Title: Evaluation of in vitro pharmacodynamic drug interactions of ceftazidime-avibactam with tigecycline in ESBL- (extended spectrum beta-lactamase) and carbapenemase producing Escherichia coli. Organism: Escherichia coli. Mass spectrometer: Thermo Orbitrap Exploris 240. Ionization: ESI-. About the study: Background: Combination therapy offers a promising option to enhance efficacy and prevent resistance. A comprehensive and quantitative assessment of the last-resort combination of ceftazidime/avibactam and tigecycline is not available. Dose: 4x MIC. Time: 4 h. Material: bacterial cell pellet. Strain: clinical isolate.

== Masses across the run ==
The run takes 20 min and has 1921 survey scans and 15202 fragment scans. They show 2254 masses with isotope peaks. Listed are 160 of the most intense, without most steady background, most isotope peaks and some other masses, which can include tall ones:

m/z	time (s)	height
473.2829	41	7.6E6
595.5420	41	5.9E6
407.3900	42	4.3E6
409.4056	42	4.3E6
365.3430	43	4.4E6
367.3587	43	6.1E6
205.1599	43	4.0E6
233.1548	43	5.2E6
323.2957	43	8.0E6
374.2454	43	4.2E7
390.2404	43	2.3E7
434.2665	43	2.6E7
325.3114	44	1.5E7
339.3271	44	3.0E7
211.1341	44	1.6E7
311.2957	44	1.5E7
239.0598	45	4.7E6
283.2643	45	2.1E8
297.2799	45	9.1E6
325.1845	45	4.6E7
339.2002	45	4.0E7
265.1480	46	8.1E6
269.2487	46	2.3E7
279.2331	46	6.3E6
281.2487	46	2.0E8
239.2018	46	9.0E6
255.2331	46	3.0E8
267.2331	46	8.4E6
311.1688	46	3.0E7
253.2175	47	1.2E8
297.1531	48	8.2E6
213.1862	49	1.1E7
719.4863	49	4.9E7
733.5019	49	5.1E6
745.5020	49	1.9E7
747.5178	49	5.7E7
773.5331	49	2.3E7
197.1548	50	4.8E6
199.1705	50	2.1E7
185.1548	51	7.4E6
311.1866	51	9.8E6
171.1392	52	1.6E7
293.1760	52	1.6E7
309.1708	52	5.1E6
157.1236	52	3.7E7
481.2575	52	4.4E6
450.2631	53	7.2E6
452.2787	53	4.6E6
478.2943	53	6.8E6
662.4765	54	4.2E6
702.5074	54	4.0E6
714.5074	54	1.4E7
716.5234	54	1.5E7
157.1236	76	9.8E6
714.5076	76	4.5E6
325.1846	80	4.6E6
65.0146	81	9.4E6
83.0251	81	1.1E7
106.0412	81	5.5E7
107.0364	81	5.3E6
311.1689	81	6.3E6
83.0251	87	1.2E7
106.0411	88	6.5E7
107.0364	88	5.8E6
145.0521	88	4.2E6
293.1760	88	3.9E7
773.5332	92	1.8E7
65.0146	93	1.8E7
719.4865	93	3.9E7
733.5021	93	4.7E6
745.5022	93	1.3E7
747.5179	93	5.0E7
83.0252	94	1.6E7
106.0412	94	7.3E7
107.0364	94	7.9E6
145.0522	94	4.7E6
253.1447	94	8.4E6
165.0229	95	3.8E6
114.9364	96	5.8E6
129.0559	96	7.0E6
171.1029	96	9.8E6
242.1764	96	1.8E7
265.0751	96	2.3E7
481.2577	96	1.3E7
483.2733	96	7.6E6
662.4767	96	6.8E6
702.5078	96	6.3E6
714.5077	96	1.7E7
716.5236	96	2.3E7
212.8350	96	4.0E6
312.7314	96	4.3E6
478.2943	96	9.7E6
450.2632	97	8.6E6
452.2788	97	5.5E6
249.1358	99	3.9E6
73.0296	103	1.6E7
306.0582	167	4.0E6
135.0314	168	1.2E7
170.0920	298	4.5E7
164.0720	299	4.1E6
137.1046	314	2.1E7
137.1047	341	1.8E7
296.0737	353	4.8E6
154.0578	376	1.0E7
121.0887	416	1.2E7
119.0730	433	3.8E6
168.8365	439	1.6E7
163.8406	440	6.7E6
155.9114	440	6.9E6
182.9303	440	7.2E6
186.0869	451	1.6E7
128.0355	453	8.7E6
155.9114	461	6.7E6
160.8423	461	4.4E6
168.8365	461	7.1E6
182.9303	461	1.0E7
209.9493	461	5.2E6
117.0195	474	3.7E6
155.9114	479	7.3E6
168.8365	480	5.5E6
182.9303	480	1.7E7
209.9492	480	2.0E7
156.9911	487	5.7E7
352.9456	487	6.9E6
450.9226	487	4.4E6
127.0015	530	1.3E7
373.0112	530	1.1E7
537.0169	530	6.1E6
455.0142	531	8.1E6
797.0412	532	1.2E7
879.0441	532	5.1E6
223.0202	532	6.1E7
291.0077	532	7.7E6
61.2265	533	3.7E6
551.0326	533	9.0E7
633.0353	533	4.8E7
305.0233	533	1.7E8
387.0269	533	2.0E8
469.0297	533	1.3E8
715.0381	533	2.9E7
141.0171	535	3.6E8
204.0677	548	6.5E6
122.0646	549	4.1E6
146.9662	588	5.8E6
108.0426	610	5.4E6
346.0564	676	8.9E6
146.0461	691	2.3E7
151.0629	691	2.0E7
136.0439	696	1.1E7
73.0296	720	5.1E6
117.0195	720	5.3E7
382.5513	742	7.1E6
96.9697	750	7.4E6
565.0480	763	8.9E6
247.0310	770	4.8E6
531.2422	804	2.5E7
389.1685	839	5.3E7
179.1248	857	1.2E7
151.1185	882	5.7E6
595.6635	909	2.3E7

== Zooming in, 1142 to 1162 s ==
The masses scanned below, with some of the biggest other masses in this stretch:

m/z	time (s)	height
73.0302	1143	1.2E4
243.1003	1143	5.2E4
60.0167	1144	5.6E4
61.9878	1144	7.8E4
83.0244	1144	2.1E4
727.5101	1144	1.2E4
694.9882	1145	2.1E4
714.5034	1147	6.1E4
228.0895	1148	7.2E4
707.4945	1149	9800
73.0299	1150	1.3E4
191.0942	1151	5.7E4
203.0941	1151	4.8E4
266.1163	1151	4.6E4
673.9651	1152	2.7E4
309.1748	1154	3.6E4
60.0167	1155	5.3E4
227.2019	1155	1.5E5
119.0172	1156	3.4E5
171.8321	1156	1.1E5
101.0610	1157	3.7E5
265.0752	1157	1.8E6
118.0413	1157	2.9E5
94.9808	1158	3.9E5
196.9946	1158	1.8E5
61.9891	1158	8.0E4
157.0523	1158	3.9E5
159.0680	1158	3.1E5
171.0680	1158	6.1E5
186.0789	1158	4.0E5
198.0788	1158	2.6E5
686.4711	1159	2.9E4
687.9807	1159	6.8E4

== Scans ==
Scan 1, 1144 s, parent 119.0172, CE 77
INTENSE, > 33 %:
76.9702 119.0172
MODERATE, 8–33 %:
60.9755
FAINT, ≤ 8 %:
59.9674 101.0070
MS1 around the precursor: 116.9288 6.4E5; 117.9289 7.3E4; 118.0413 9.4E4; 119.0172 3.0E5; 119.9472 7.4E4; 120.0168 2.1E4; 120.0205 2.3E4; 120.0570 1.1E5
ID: Tentative composition C4H7O2S-. Likely class: Sulfonyls.
Peaks:
  119.0172 C4H7O2S- precursor
  101.0070 C4H5OS- (loss of H2O)
  76.9702 CHO2S- (loss of C3H6)
  60.9755 CHOS- (loss of C3H6O)

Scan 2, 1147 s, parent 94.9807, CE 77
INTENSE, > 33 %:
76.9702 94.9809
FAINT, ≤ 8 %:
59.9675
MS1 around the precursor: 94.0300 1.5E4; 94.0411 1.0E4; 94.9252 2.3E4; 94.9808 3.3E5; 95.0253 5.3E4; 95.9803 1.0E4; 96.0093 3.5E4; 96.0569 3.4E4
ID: Likely formula CH4O3S ([M-H]-, ion CH3O3S-). A better scan would help confirm this.
Ranked candidates for CH4O3S [M-H]-:
  Methanesulfonic acid, CS(=O)(=O)O (29%)
  C=S(=O)(O)O (4%)
  other (67%)
Peaks:
  94.9809 CH3O3S- precursor
  76.9702 CHO2S- (loss of H2O)

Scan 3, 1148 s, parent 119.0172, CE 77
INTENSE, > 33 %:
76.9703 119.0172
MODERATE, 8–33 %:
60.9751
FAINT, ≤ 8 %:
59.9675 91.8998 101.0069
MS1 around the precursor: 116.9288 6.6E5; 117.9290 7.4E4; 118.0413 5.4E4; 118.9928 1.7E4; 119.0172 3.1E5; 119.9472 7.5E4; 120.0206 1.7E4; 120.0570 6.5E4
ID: Tentative composition C4H7O2S-. Likely class: Sulfonyls.
Peaks:
  119.0172 C4H7O2S- precursor
  101.0069 C4H5OS- (loss of H2O)
  76.9703 CHO2S- (loss of C3H6)
  60.9751 CHOS- (loss of C3H6O)

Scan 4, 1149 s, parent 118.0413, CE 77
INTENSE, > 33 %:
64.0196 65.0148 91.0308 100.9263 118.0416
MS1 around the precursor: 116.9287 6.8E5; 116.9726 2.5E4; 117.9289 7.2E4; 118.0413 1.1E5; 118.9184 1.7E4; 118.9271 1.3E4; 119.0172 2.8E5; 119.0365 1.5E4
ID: Likely formula C6H5N3 ([M-H]-, ion C6H4N3-).
Ranked candidates for C6H5N3 [M-H]-:
  1H-imidazo[4,5-b]pyridine, c1cnc2nc[nH]c2c1 (14%)
  other (86%)
Peaks:
  118.0416 C6H4N3- precursor
  91.0308 C5H3N2- (loss of HCN)
  65.0148 C3HN2- (loss of C3H3N)
  64.0196 C4H2N- (loss of C2H2N2)

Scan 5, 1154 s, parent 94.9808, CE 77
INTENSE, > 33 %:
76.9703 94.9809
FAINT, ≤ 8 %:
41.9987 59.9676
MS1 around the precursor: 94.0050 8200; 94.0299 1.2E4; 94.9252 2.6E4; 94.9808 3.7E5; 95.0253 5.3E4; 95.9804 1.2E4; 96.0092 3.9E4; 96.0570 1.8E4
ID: The ion is CH3O3S-. A better scan would help confirm this.
Ranked candidates for CH4O3S [M-H]-:
  Methanesulfonic acid, CS(=O)(=O)O (22%)
  C=S(=O)(O)O (5%)
  other (73%)
Peaks:
  94.9809 CH3O3S- precursor
  76.9703 CHO2S- (loss of H2O)

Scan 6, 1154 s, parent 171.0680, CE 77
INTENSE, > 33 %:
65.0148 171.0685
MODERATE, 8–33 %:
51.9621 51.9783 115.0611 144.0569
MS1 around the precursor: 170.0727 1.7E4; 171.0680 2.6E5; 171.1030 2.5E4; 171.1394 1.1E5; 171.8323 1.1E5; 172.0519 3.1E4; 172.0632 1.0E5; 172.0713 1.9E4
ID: Likely formula C9H8N4 ([M-H]-, ion C9H7N4-).
Ranked candidates for C9H8N4 [M-H]-:
  C=C1CC(C)=NC(C#N)=C(C#N)N1 (14%)
  other (86%)
Peaks:
  171.0685 C9H7N4- precursor
  144.0569 C8H6N3- (loss of HCN)
  65.0148 C3HN2-

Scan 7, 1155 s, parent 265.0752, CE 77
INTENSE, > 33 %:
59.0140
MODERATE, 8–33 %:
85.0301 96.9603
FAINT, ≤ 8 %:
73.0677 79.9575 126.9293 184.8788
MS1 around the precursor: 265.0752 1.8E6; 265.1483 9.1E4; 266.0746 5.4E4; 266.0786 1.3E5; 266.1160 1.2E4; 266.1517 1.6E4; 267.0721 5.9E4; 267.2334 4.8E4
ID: Tentative composition C10H17O6S-. A better scan would help confirm this.
Peaks:
  96.9603 HO4S-
  85.0301 C4H5O2-
  59.0140 C2H3O2-

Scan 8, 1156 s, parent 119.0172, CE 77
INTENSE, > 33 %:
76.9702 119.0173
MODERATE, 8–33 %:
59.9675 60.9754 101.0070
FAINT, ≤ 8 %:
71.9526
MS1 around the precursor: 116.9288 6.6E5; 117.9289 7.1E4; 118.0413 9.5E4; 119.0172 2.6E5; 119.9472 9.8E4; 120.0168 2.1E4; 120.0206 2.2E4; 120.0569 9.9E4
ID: Tentative composition C4H7O2S-. Likely class: Sulfonyls.
Peaks:
  119.0173 C4H7O2S- precursor
  101.0070 C4H5OS- (loss of H2O)
  76.9702 CHO2S- (loss of C3H6)
  60.9754 CHOS- (loss of C3H6O)

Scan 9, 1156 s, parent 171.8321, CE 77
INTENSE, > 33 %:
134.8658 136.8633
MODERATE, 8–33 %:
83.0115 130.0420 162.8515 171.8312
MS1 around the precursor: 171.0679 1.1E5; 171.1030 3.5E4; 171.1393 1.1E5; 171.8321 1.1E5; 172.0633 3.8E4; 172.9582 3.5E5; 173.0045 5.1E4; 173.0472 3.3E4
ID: Likely inorganic or metal-containing ion.

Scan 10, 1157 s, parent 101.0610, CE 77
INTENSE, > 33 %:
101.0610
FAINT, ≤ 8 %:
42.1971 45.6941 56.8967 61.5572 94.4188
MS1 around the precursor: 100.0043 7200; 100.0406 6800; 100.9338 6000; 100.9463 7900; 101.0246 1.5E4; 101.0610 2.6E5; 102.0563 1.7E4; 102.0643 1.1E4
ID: The ion is C5H9O2-. A better scan would help confirm this.

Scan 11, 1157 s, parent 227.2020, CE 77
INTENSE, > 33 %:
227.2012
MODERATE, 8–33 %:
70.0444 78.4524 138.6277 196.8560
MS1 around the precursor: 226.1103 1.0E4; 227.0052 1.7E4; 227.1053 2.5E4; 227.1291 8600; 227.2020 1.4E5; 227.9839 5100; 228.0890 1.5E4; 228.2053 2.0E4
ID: The ion is C14H27O2-. A better scan would help confirm this.

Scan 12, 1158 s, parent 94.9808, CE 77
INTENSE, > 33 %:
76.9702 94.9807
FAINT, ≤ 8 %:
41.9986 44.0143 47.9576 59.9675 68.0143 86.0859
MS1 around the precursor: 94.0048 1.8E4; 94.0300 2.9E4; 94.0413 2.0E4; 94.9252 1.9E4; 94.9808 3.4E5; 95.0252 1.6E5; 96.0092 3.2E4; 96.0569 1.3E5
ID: Likely inorganic or metal-containing ion.

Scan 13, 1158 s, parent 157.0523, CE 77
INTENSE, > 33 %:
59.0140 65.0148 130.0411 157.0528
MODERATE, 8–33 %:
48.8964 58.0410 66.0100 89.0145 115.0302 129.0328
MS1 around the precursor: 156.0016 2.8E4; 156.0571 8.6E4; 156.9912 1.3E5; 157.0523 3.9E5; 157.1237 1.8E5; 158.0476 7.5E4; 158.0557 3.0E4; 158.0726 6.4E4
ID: Likely formula C8H6N4 ([M-H]-, ion C8H5N4-). The spectrum may be mixed.
Ranked candidates for C8H6N4 [M-H]-:
  [3-(cyanoamino)phenyl]cyanamide, N#CNc1cccc(NC#N)c1 (6%)
  [2-(cyanoamino)phenyl]cyanamide, N#CNc1ccccc1NC#N (6%)
  quinoxaline-2,3-diimine, N=C1N=c2ccccc2=NC1=N (5%)
  [4-(cyanoamino)phenyl]cyanamide, N#CNc1ccc(NC#N)cc1 (4%)
  other (79%)
Peaks:
  157.0528 C8H5N4- precursor
  130.0411 C7H4N3- (loss of HCN)
  65.0148 C3HN2- (loss of C5H4N2)

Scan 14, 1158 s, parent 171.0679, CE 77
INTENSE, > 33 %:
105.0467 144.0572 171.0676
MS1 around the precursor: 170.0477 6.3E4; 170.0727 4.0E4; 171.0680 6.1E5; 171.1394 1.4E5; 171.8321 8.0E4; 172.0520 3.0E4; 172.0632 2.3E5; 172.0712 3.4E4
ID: Likely formula C9H8N4 ([M-H]-, ion C9H7N4-). A better scan would help confirm this.
Ranked candidates for C9H8N4 [M-H]-:
  pentane-1,1,5,5-tetracarbonitrile, N#CC(C#N)CCCC(C#N)C#N (19%)
  2-ethylpropane-1,1,3,3-tetracarbonitrile, CCC(C(C#N)C#N)C(C#N)C#N (5%)
  other (76%)
Peaks:
  171.0676 C9H7N4- precursor
  144.0572 C8H6N3- (loss of HCN)
  105.0467 C6H5N2- (loss of C3H2N2)

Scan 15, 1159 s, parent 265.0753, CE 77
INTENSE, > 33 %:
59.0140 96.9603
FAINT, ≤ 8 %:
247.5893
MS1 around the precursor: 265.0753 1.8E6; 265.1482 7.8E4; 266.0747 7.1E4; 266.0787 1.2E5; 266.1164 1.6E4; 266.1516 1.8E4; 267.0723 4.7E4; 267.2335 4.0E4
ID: Tentative composition C10H17O6S-. A better scan would help confirm this.
Peaks:
  96.9603 HO4S-
  59.0140 C2H3O2-

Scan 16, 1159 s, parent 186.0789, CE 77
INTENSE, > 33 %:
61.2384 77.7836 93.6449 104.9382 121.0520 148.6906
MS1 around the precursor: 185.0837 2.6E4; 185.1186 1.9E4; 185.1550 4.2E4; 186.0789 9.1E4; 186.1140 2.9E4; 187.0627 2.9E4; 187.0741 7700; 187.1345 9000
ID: The ion is C9H8N5-. A better scan would help confirm this. Some main peaks are unassigned, so the spectrum may be mixed.

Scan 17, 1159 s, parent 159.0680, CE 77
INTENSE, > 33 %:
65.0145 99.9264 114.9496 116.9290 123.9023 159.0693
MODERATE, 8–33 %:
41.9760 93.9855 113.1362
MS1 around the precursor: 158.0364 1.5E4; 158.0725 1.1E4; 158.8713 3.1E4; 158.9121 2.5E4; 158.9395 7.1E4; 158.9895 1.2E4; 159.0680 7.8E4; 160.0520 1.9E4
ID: Likely inorganic or metal-containing ion. The spectrum may be mixed.

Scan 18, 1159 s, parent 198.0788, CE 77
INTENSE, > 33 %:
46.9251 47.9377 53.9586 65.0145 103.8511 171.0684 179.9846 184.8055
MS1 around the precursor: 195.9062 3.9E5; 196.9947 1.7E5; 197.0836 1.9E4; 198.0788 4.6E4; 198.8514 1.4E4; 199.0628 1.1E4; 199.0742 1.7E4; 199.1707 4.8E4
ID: Tentative composition C10H8N5-. Some main peaks are unassigned, so the spectrum may be mixed.

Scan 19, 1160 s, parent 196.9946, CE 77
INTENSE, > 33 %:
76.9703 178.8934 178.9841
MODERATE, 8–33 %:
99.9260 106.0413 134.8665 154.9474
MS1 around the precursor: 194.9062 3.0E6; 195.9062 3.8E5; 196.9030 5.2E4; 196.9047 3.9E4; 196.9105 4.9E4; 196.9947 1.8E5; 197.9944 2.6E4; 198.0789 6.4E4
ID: Likely inorganic or metal-containing ion. The spectrum may be mixed.

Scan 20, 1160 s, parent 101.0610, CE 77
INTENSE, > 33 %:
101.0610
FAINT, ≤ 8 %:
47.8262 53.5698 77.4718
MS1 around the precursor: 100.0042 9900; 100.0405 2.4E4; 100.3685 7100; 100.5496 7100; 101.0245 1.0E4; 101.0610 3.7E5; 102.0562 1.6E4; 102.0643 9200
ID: Tentative composition C5H9O2-. A better scan would help confirm this.

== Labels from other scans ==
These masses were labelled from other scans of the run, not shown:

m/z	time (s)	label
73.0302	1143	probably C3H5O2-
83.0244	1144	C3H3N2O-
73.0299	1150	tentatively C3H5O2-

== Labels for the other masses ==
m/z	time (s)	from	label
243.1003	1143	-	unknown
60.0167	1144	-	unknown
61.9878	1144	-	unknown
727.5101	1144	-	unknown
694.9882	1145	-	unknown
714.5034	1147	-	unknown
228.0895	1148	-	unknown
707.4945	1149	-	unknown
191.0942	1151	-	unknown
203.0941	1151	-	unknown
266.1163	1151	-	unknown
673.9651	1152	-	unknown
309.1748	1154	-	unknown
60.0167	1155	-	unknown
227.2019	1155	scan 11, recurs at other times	probably C14H27O2- (perhaps background, or a peak's tail)
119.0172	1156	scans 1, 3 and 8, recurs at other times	tentatively C4H7O2S- (perhaps background, or a peak's tail)
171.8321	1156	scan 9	probably an inorganic or metal-containing ion
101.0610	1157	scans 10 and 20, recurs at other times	probably C5H9O2- (perhaps background, or a peak's tail)
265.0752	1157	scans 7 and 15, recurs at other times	tentatively C10H17O6S- (perhaps background, or a peak's tail)
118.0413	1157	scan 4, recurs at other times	probably C6H5N3 [M-H]- (perhaps background, or a peak's tail)
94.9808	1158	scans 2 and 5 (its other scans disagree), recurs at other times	probably CH4O3S [M-H]- (perhaps background, or a peak's tail)
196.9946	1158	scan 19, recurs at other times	probably an inorganic or metal-containing ion (perhaps background, or a peak's tail)
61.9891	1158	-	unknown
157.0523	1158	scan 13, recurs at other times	probably C8H6N4 [M-H]- (the spectrum may be mixed) (perhaps background, or a peak's tail)
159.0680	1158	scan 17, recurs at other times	probably an inorganic or metal-containing ion (perhaps background, or a peak's tail)
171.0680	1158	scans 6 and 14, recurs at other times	probably C9H8N4 [M-H]- (perhaps background, or a peak's tail)
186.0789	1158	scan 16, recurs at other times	probably C9H8N5- (the spectrum may be mixed) (perhaps background, or a peak's tail)
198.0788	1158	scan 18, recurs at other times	tentatively C10H8N5- (the spectrum may be mixed) (perhaps background, or a peak's tail)
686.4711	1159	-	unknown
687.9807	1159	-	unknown